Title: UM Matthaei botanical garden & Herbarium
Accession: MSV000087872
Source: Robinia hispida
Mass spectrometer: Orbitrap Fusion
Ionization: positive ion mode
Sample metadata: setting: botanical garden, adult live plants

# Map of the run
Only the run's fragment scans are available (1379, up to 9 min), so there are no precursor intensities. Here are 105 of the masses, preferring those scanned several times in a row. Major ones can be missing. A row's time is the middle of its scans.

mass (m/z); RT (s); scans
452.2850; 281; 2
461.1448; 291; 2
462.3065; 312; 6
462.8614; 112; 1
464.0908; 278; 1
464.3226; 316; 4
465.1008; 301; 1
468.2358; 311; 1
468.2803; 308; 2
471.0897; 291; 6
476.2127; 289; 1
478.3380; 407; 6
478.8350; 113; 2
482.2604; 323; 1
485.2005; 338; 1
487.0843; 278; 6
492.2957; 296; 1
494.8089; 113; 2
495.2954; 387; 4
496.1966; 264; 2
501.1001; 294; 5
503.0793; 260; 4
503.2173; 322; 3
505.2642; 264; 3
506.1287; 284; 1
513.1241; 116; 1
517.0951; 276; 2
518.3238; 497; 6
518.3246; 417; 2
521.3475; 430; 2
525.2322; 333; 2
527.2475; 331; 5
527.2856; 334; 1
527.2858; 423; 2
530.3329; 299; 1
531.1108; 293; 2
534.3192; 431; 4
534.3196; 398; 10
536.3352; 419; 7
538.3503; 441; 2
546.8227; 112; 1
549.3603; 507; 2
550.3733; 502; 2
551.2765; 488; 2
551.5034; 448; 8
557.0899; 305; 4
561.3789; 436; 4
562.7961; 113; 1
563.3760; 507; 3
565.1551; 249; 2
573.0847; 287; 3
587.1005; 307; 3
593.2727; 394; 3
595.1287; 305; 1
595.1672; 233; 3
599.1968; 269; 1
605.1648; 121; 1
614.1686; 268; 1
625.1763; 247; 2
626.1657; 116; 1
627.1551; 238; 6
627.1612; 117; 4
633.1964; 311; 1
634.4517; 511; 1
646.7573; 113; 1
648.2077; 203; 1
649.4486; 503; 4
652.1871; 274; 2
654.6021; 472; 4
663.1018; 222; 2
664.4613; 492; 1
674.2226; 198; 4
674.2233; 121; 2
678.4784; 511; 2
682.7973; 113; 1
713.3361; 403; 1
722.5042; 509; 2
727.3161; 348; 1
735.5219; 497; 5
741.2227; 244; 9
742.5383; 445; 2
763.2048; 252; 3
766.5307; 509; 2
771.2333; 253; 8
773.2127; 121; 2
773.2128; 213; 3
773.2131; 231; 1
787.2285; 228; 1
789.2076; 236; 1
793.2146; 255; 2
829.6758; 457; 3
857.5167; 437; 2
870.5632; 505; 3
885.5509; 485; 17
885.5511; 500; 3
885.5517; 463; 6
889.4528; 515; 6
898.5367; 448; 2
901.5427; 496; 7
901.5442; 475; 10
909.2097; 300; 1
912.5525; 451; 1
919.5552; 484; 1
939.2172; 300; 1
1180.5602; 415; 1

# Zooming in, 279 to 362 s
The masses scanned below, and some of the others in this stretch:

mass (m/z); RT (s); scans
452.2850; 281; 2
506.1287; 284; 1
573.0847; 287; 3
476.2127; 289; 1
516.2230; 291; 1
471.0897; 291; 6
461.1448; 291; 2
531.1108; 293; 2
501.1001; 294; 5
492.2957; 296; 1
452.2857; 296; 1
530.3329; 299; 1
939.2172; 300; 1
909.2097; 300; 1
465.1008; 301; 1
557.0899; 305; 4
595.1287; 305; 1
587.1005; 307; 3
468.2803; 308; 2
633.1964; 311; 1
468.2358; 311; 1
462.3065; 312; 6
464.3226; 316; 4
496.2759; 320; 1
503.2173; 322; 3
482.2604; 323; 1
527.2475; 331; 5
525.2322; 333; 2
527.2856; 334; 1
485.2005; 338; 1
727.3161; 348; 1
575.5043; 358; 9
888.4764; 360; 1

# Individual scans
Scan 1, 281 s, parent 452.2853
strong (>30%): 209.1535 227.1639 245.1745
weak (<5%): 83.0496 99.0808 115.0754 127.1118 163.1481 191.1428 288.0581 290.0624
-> Best ion formula, uncertain: C21H42NO9+.
Peak formulas, by exact mass: m/z 209.1535 C13H21O2+; m/z 227.1639 C13H23O3+; m/z 245.1745 C13H25O4+

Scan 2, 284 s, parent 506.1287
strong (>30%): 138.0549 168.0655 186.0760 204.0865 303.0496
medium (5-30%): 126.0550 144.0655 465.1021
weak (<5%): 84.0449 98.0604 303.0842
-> Tentatively CC(=O)NC1C(Oc2c(-c3ccc(O)c(O)c3)oc3cc(O)cc(O)c3c2=O)OC(CO)C(O)C1O (C23H23NO12, [M+H]+). Likely class: Flavonoids.
Peak formulas, by exact mass: m/z 98.0604 C5H8NO+; m/z 126.0550 C6H8NO2+; m/z 138.0549 C7H8NO2+; m/z 144.0655 C6H10NO3+; m/z 168.0655 C8H10NO3+; m/z 186.0760 C8H12NO4+; m/z 204.0865 C8H14NO5+; m/z 303.0496 C15H11O7+; m/z 465.1021 C21H21O12+ loss of C2H3N
Possible structures for C23H23NO12 [M+H]+ (probability): CC(=O)NC1C(Oc2c(-c3ccc(O)c(O)c3)oc3cc(O)cc(O)c3c2=O)OC(CO)C(O)C1O (0.53); none of these (0.47)

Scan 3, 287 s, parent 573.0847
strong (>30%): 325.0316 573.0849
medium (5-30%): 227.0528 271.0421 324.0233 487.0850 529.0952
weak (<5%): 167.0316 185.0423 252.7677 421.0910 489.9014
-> Level 3: C24H22O15 | [M+Na]+ | Quercetin 3-O-malonylglucoside or isomer | O=C(O)CC(=O)OCC1OC(Oc2c(-c3ccc(O)c(O)c3)oc3cc(O)cc(O)c3c2=O)C(O)C(O)C1O. Compound class: Phenylpropanoids and polyketides / Flavonoids.
Peak formulas, by exact mass: m/z 167.0316 C6H8NaO4+; m/z 185.0423 C6H10NaO5+; m/z 227.0528 C8H12NaO6+; m/z 271.0421 C9H12NaO8+; m/z 324.0233 C15H9NaO7+•; m/z 325.0316 C15H10NaO7+; m/z 487.0850 C21H20NaO12+ loss of C3H2O3; m/z 529.0952 C23H22NaO13+ loss of CO2; m/z 573.0849 C24H22NaO15+ (precursor)

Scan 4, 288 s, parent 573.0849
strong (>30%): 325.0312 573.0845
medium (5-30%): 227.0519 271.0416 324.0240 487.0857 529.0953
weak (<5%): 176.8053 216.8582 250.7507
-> C24H22O15, [M+Na]+: Quercetin 3-O-malonylglucoside or an isomer (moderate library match). O=C(O)CC(=O)OCC1OC(Oc2c(-c3ccc(O)c(O)c3)oc3cc(O)cc(O)c3c2=O)C(O)C(O)C1O. Class: Flavonoids.
Peak formulas, by exact mass: m/z 227.0519 C8H12NaO6+; m/z 271.0416 C9H12NaO8+; m/z 324.0240 C15H9NaO7+•; m/z 325.0312 C15H10NaO7+; m/z 487.0857 C21H20NaO12+ loss of C3H2O3; m/z 529.0953 C23H22NaO13+ loss of CO2; m/z 573.0845 C24H22NaO15+ (precursor)

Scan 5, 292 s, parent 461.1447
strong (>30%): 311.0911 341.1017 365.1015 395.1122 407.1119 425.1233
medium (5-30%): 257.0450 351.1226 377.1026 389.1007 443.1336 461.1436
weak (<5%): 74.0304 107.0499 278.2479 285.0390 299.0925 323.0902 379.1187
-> Ion formula C23H25O10+; adduct and structure open.
Peak formulas, by exact mass: m/z 107.0499 C7H7O+; m/z 257.0450 C14H9O5+; m/z 285.0390 C15H9O6+; m/z 299.0925 C17H15O5+; m/z 311.0911 C18H15O5+; m/z 341.1017 C19H17O6+; m/z 351.1226 C21H19O5+; m/z 365.1015 C21H17O6+; m/z 377.1026 C22H17O6+; m/z 389.1007 C23H17O6+; m/z 395.1122 C22H19O7+; m/z 407.1119 C23H19O7+ loss of 3 H2O; m/z 425.1233 C23H21O8+ loss of 2 H2O; m/z 443.1336 C23H23O9+ loss of H2O; m/z 461.1436 C23H25O10+ (precursor)

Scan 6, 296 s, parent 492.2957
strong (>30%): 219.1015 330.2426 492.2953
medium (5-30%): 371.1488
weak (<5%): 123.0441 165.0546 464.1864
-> Best ion formula, uncertain: C27H42NO7+.
Peak formulas, by exact mass: m/z 219.1015 C13H15O3+; m/z 330.2426 C21H32NO2+; m/z 492.2953 C27H42NO7+ (precursor)

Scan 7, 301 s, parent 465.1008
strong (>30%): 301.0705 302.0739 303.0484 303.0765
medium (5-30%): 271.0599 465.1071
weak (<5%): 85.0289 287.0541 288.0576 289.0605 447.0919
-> Best ion formula, uncertain: C21H21O12+. This scan alone may not settle the call. Some main peaks are unassigned, so the spectrum may be mixed.

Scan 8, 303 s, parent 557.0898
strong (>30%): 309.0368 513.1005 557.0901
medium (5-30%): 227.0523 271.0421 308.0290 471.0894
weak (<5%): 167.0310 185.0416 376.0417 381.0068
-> Level 3: related to the [M+Na]+ ion of Quercetin 3-O-malonylglucoside, O=C(O)CC(=O)OCC1OC(Oc2c(-c3ccc(O)c(O)c3)oc3cc(O)cc(O)c3c2=O)C(O)C(O)C1O, with -O (-15.9949 Da). That gives C24H22O14 ([M+Na]+). The link is tentative.
Peak formulas, by exact mass: m/z 167.0310 C6H8NaO4+; m/z 185.0416 C6H10NaO5+; m/z 227.0523 C8H12NaO6+; m/z 271.0421 C9H12NaO8+; m/z 308.0290 C15H9NaO6+•; m/z 309.0368 C15H10NaO6+; m/z 471.0894 C21H20NaO11+ loss of C3H2O3; m/z 513.1005 C23H22NaO12+ loss of CO2; m/z 557.0901 C24H22NaO14+ (precursor)

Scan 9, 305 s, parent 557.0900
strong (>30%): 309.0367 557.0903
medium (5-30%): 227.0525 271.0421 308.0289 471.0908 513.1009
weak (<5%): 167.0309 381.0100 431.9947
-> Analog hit: Quercetin 3-O-malonylglucoside | O=C(O)CC(=O)OCC1OC(Oc2c(-c3ccc(O)c(O)c3)oc3cc(O)cc(O)c3c2=O)C(O)C(O)C1O | [M+Na]+ | delta -15.9949 | -O. Ion C24H22NaO14+, neutral C24H22O14. Treat the relationship as a lead only.
Peak formulas, by exact mass: m/z 167.0309 C6H8NaO4+; m/z 227.0525 C8H12NaO6+; m/z 271.0421 C9H12NaO8+; m/z 308.0289 C15H9NaO6+•; m/z 309.0367 C15H10NaO6+; m/z 471.0908 C21H20NaO11+ loss of C3H2O3; m/z 513.1009 C23H22NaO12+ loss of CO2; m/z 557.0903 C24H22NaO14+ (precursor)

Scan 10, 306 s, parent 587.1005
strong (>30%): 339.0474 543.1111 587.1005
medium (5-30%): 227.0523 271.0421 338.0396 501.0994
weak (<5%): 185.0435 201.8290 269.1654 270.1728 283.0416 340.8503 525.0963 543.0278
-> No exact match. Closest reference: Quercetin 3-O-malonylglucoside, O=C(O)CC(=O)OCC1OC(Oc2c(-c3ccc(O)c(O)c3)oc3cc(O)cc(O)c3c2=O)C(O)C(O)C1O ([M+Na]+ 573.0851), shifted by +14.0157 (+CH2). Formula C25H24O15, [M+Na]+. The link is tentative.
Peak formulas, by exact mass: m/z 227.0523 C8H12NaO6+; m/z 271.0421 C9H12NaO8+; m/z 338.0396 C16H11NaO7+•; m/z 339.0474 C16H12NaO7+; m/z 501.0994 C22H22NaO12+ loss of C3H2O3; m/z 543.1111 C24H24NaO13+ loss of CO2; m/z 587.1005 C25H24NaO15+ (precursor)

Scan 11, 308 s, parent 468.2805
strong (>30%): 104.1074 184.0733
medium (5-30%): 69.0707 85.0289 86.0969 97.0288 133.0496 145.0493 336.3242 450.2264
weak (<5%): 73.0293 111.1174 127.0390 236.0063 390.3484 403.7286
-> Fragments with one fitting formula: 104.1074 C5H14NO+, 97.0288 C5H5O2+, 86.0969 C5H12N+, 85.0289 C4H5O2+, 69.0707 C5H9+.

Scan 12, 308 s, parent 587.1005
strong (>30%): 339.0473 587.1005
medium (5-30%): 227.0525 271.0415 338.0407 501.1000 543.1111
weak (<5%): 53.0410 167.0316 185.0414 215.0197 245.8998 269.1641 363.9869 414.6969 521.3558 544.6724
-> C25H24NaO15+; most likely C25H24O15 as [M+Na]+. No structure assigned. Likely class: Flavonoids.
Peak formulas, by exact mass: m/z 167.0316 C6H8NaO4+; m/z 185.0414 C6H10NaO5+; m/z 215.0197 C8H7O7+; m/z 227.0525 C8H12NaO6+; m/z 271.0415 C9H12NaO8+; m/z 339.0473 C16H12NaO7+; m/z 501.1000 C22H22NaO12+ loss of C3H2O3; m/z 543.1111 C24H24NaO13+ loss of CO2; m/z 587.1005 C25H24NaO15+ (precursor)
Possible structures for C25H24O15 [M+Na]+ (probability): Isorhamnetin 3-(6''-malonylglucoside), COc1cc(-c2oc3cc(O)cc(O)c3c(=O)c2OC2OC(COC(=O)CC(=O)O)C(O)C(O)C2O)ccc1O (0.23); COc1cc(O)c2c(=O)c(OC3OC(COC(=O)CC(=O)O)C(O)C(O)C3O)c(-c3ccc(O)c(O)c3)oc2c1 (in silico) (0.09); COc1ccc(-c2oc3cc(O)cc(O)c3c(=O)c2OC2OC(COC(=O)CC(=O)O)C(O)C(O)C2O)cc1O (in silico) (0.03); none of these (0.65)

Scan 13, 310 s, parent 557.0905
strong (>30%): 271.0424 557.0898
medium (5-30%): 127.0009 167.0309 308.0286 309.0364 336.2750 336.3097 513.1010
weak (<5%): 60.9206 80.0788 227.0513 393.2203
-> C24H22NaO14+; most likely C24H22O14 as [M+Na]+. No structure assigned. Likely class: Flavonoids.
Peak formulas, by exact mass: m/z 127.0009 C3H4NaO4+; m/z 167.0309 C6H8NaO4+; m/z 271.0424 C9H12NaO8+; m/z 308.0286 C15H9NaO6+•; m/z 309.0364 C15H10NaO6+; m/z 513.1010 C23H22NaO12+ loss of CO2; m/z 557.0898 C24H22NaO14+ (precursor)
Possible structures for C24H22O14 [M+Na]+ (probability): UNII-Y21Y84KXUM, O=C(O)CC(=O)OCC1OC(Oc2c(-c3ccc(O)cc3)oc3cc(O)cc(O)c3c2=O)C(O)C(O)C1O (0.49); O=C(O)CC(=O)OC1C(O)C(CO)OC(Oc2c(-c3ccc(O)cc3)oc3cc(O)cc(O)c3c2=O)C1O (0.13); O=C(O)CC(=O)OC1C(CO)OC(Oc2c(-c3ccc(O)cc3)oc3cc(O)cc(O)c3c2=O)C(O)C1O (0.11); none of these (0.27)

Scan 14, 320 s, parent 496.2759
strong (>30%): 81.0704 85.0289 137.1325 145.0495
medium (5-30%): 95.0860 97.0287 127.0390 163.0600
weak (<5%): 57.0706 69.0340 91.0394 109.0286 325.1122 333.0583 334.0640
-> Tentatively Jasminoside N, CC(C)=CCCC(C)=CCOC1OC(COC2OC(CO)C(O)C(O)C2O)C(O)C(O)C1O or a related isomer (C22H38O11, [M+NH4]+). Likely class: Prenol lipids.
Peak formulas, by exact mass: m/z 81.0704 C6H9+; m/z 85.0289 C4H5O2+; m/z 95.0860 C7H11+; m/z 97.0287 C5H5O2+; m/z 127.0390 C6H7O3+; m/z 137.1325 C10H17+; m/z 145.0495 C6H9O4+; m/z 163.0600 C6H11O5+; m/z 325.1122 C12H21O10+
Possible structures for C22H38O11 [M+NH4]+ (probability): Jasminoside N, CC(C)=CCCC(C)=CCOC1OC(COC2OC(CO)C(O)C(O)C2O)C(O)C(O)C1O (0.12); C=CC(C)(CCC=C(C)C)OC1OC(CO)C(OC2OC(CO)C(O)C(O)C2O)C(O)C1O (0.09); CC(C)=CCCC(C)=CCOC1OC(CO)C(OC2OC(CO)C(O)C(O)C2O)C(O)C1O (0.06); C=CC(C)(CCC=C(C)C)OC1OC(COC2OC(CO)C(O)C(O)C2O)C(O)C(O)C1O (in silico) (0.03); none of these (0.70)

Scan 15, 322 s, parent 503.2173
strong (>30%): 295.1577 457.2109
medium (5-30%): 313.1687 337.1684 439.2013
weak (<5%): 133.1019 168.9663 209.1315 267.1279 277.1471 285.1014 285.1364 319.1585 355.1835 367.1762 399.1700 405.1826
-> Neutral losses: CH2O2 to 457.2109. Candidate ion formulas, none certain: C21H35N4O8S+ 0.24.

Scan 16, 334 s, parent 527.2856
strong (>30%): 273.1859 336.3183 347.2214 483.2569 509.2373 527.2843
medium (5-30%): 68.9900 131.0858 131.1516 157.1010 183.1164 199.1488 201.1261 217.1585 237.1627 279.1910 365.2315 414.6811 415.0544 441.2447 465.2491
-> Ion formula C27H43O10+; adduct and structure open. This scan alone may not settle the call.
Peak formulas, by exact mass: m/z 131.0858 C10H11+; m/z 157.1010 C12H13+; m/z 183.1164 C14H15+; m/z 199.1488 C15H19+; m/z 217.1585 C15H21O+; m/z 273.1859 C18H25O2+; m/z 347.2214 C21H31O4+; m/z 365.2315 C21H33O5+; m/z 465.2491 C25H37O8+ loss of C2H6O2; m/z 483.2569 C25H39O9+ loss of C2H4O; m/z 527.2843 C27H43O10+ (precursor)

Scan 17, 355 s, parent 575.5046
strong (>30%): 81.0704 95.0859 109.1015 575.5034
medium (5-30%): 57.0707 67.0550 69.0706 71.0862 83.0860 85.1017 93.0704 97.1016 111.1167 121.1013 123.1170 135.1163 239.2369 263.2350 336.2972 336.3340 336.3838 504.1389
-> C37H67O4+; most likely C37H68O5 as [M+H-H2O]+. No structure assigned. Likely class: Glycerolipids.
Peak formulas, by exact mass: m/z 57.0707 C4H9+; m/z 67.0550 C5H7+; m/z 69.0706 C5H9+; m/z 71.0862 C5H11+; m/z 81.0704 C6H9+; m/z 83.0860 C6H11+; m/z 85.1017 C6H13+; m/z 93.0704 C7H9+; m/z 95.0859 C7H11+; m/z 97.1016 C7H13+; m/z 109.1015 C8H13+; m/z 111.1167 C8H15+; m/z 121.1013 C9H13+; m/z 123.1170 C9H15+; m/z 135.1163 C10H15+; m/z 239.2369 C16H31O+; m/z 575.5034 C37H67O4+ (precursor)

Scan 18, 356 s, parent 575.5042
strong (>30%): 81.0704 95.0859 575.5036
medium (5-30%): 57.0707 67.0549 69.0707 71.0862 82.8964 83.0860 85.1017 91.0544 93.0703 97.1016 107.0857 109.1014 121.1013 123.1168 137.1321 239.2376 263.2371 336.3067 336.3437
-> C37H67O4+; most likely C37H68O5 as [M+H-H2O]+. No structure assigned. Likely class: Glycerolipids.
Peak formulas, by exact mass: m/z 57.0707 C4H9+; m/z 67.0549 C5H7+; m/z 69.0707 C5H9+; m/z 71.0862 C5H11+; m/z 81.0704 C6H9+; m/z 83.0860 C6H11+; m/z 85.1017 C6H13+; m/z 91.0544 C7H7+; m/z 93.0703 C7H9+; m/z 95.0859 C7H11+; m/z 97.1016 C7H13+; m/z 107.0857 C8H11+; m/z 109.1014 C8H13+; m/z 121.1013 C9H13+; m/z 123.1168 C9H15+; m/z 137.1321 C10H17+; m/z 239.2376 C16H31O+; m/z 263.2371 C18H31O+; m/z 575.5036 C37H67O4+ (precursor)

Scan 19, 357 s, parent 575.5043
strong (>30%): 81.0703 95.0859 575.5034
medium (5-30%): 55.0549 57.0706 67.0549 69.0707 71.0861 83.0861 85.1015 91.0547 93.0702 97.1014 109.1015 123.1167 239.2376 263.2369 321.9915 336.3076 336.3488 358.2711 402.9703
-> C37H67O4+; most likely C37H68O5 as [M+H-H2O]+. No structure assigned. Likely class: Glycerolipids.
Peak formulas, by exact mass: m/z 55.0549 C4H7+; m/z 57.0706 C4H9+; m/z 67.0549 C5H7+; m/z 69.0707 C5H9+; m/z 71.0861 C5H11+; m/z 81.0703 C6H9+; m/z 83.0861 C6H11+; m/z 85.1015 C6H13+; m/z 91.0547 C7H7+; m/z 93.0702 C7H9+; m/z 95.0859 C7H11+; m/z 97.1014 C7H13+; m/z 109.1015 C8H13+; m/z 123.1167 C9H15+; m/z 239.2376 C16H31O+; m/z 263.2369 C18H31O+; m/z 575.5034 C37H67O4+ (precursor)

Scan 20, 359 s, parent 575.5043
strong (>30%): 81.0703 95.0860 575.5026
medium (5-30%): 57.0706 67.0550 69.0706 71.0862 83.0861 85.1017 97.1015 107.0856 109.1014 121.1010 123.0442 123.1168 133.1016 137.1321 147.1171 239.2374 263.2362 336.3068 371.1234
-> C37H67O4+; most likely C37H68O5 as [M+H-H2O]+. No structure assigned. Likely class: Glycerolipids.
Peak formulas, by exact mass: m/z 57.0706 C4H9+; m/z 67.0550 C5H7+; m/z 69.0706 C5H9+; m/z 71.0862 C5H11+; m/z 81.0703 C6H9+; m/z 83.0861 C6H11+; m/z 85.1017 C6H13+; m/z 95.0860 C7H11+; m/z 97.1015 C7H13+; m/z 107.0856 C8H11+; m/z 109.1014 C8H13+; m/z 121.1010 C9H13+; m/z 123.0442 C7H7O2+; m/z 123.1168 C9H15+; m/z 133.1016 C10H13+; m/z 137.1321 C10H17+; m/z 147.1171 C11H15+; m/z 239.2374 C16H31O+; m/z 263.2362 C18H31O+; m/z 575.5026 C37H67O4+ (precursor)

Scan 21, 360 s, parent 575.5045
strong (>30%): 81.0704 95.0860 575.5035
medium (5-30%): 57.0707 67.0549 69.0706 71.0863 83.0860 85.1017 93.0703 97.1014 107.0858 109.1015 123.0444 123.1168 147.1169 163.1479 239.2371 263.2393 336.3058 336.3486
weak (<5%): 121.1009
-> C37H67O4+; most likely C37H68O5 as [M+H-H2O]+. No structure assigned. Likely class: Glycerolipids.
Peak formulas, by exact mass: m/z 57.0707 C4H9+; m/z 67.0549 C5H7+; m/z 69.0706 C5H9+; m/z 71.0863 C5H11+; m/z 81.0704 C6H9+; m/z 83.0860 C6H11+; m/z 85.1017 C6H13+; m/z 93.0703 C7H9+; m/z 95.0860 C7H11+; m/z 97.1014 C7H13+; m/z 107.0858 C8H11+; m/z 109.1015 C8H13+; m/z 121.1009 C9H13+; m/z 123.0444 C7H7O2+; m/z 123.1168 C9H15+; m/z 147.1169 C11H15+; m/z 163.1479 C12H19+; m/z 239.2371 C16H31O+; m/z 575.5035 C37H67O4+ (precursor)

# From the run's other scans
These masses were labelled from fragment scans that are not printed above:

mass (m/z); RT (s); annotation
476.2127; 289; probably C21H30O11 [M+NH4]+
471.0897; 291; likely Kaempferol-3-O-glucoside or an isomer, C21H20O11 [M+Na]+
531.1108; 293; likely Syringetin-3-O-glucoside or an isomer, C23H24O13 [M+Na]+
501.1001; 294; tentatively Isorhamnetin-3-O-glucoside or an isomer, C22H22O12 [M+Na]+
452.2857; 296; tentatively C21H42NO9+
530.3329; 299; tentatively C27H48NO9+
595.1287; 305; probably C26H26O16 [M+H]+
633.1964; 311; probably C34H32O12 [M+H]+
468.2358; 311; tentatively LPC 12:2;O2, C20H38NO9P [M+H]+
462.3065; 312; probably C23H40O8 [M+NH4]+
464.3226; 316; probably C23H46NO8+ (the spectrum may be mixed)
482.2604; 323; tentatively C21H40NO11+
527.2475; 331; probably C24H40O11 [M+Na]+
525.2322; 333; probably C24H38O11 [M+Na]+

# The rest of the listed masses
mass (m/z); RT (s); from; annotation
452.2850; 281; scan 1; tentatively C21H42NO9+
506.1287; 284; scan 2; tentatively CC(=O)NC1C(Oc2c(-c3ccc(O)c(O)c3)oc3cc(O)cc(O)c3c2=O)OC(CO)C(O)C1O, C23H23NO12 [M+H]+
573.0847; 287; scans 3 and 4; tentatively Quercetin 3-O-malonylglucoside or an isomer, C24H22O15 [M+Na]+
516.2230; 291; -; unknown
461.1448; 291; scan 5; C23H25O10+
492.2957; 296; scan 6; tentatively C27H42NO7+
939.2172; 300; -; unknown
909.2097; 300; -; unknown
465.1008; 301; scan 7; tentatively C21H21O12+ (the spectrum may be mixed)
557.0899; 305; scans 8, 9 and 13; probably C24H22O14 [M+Na]+
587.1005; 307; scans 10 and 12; probably C25H24O15 [M+Na]+
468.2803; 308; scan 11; unknown
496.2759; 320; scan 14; tentatively Jasminoside N or an isomer, C22H38O11 [M+NH4]+
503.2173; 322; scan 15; unknown
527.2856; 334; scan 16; probably C27H43O10+
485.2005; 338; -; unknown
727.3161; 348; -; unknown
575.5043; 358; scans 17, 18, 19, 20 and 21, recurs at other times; probably C37H68O5 [M+H-H2O]+ (perhaps background, or a peak's tail)
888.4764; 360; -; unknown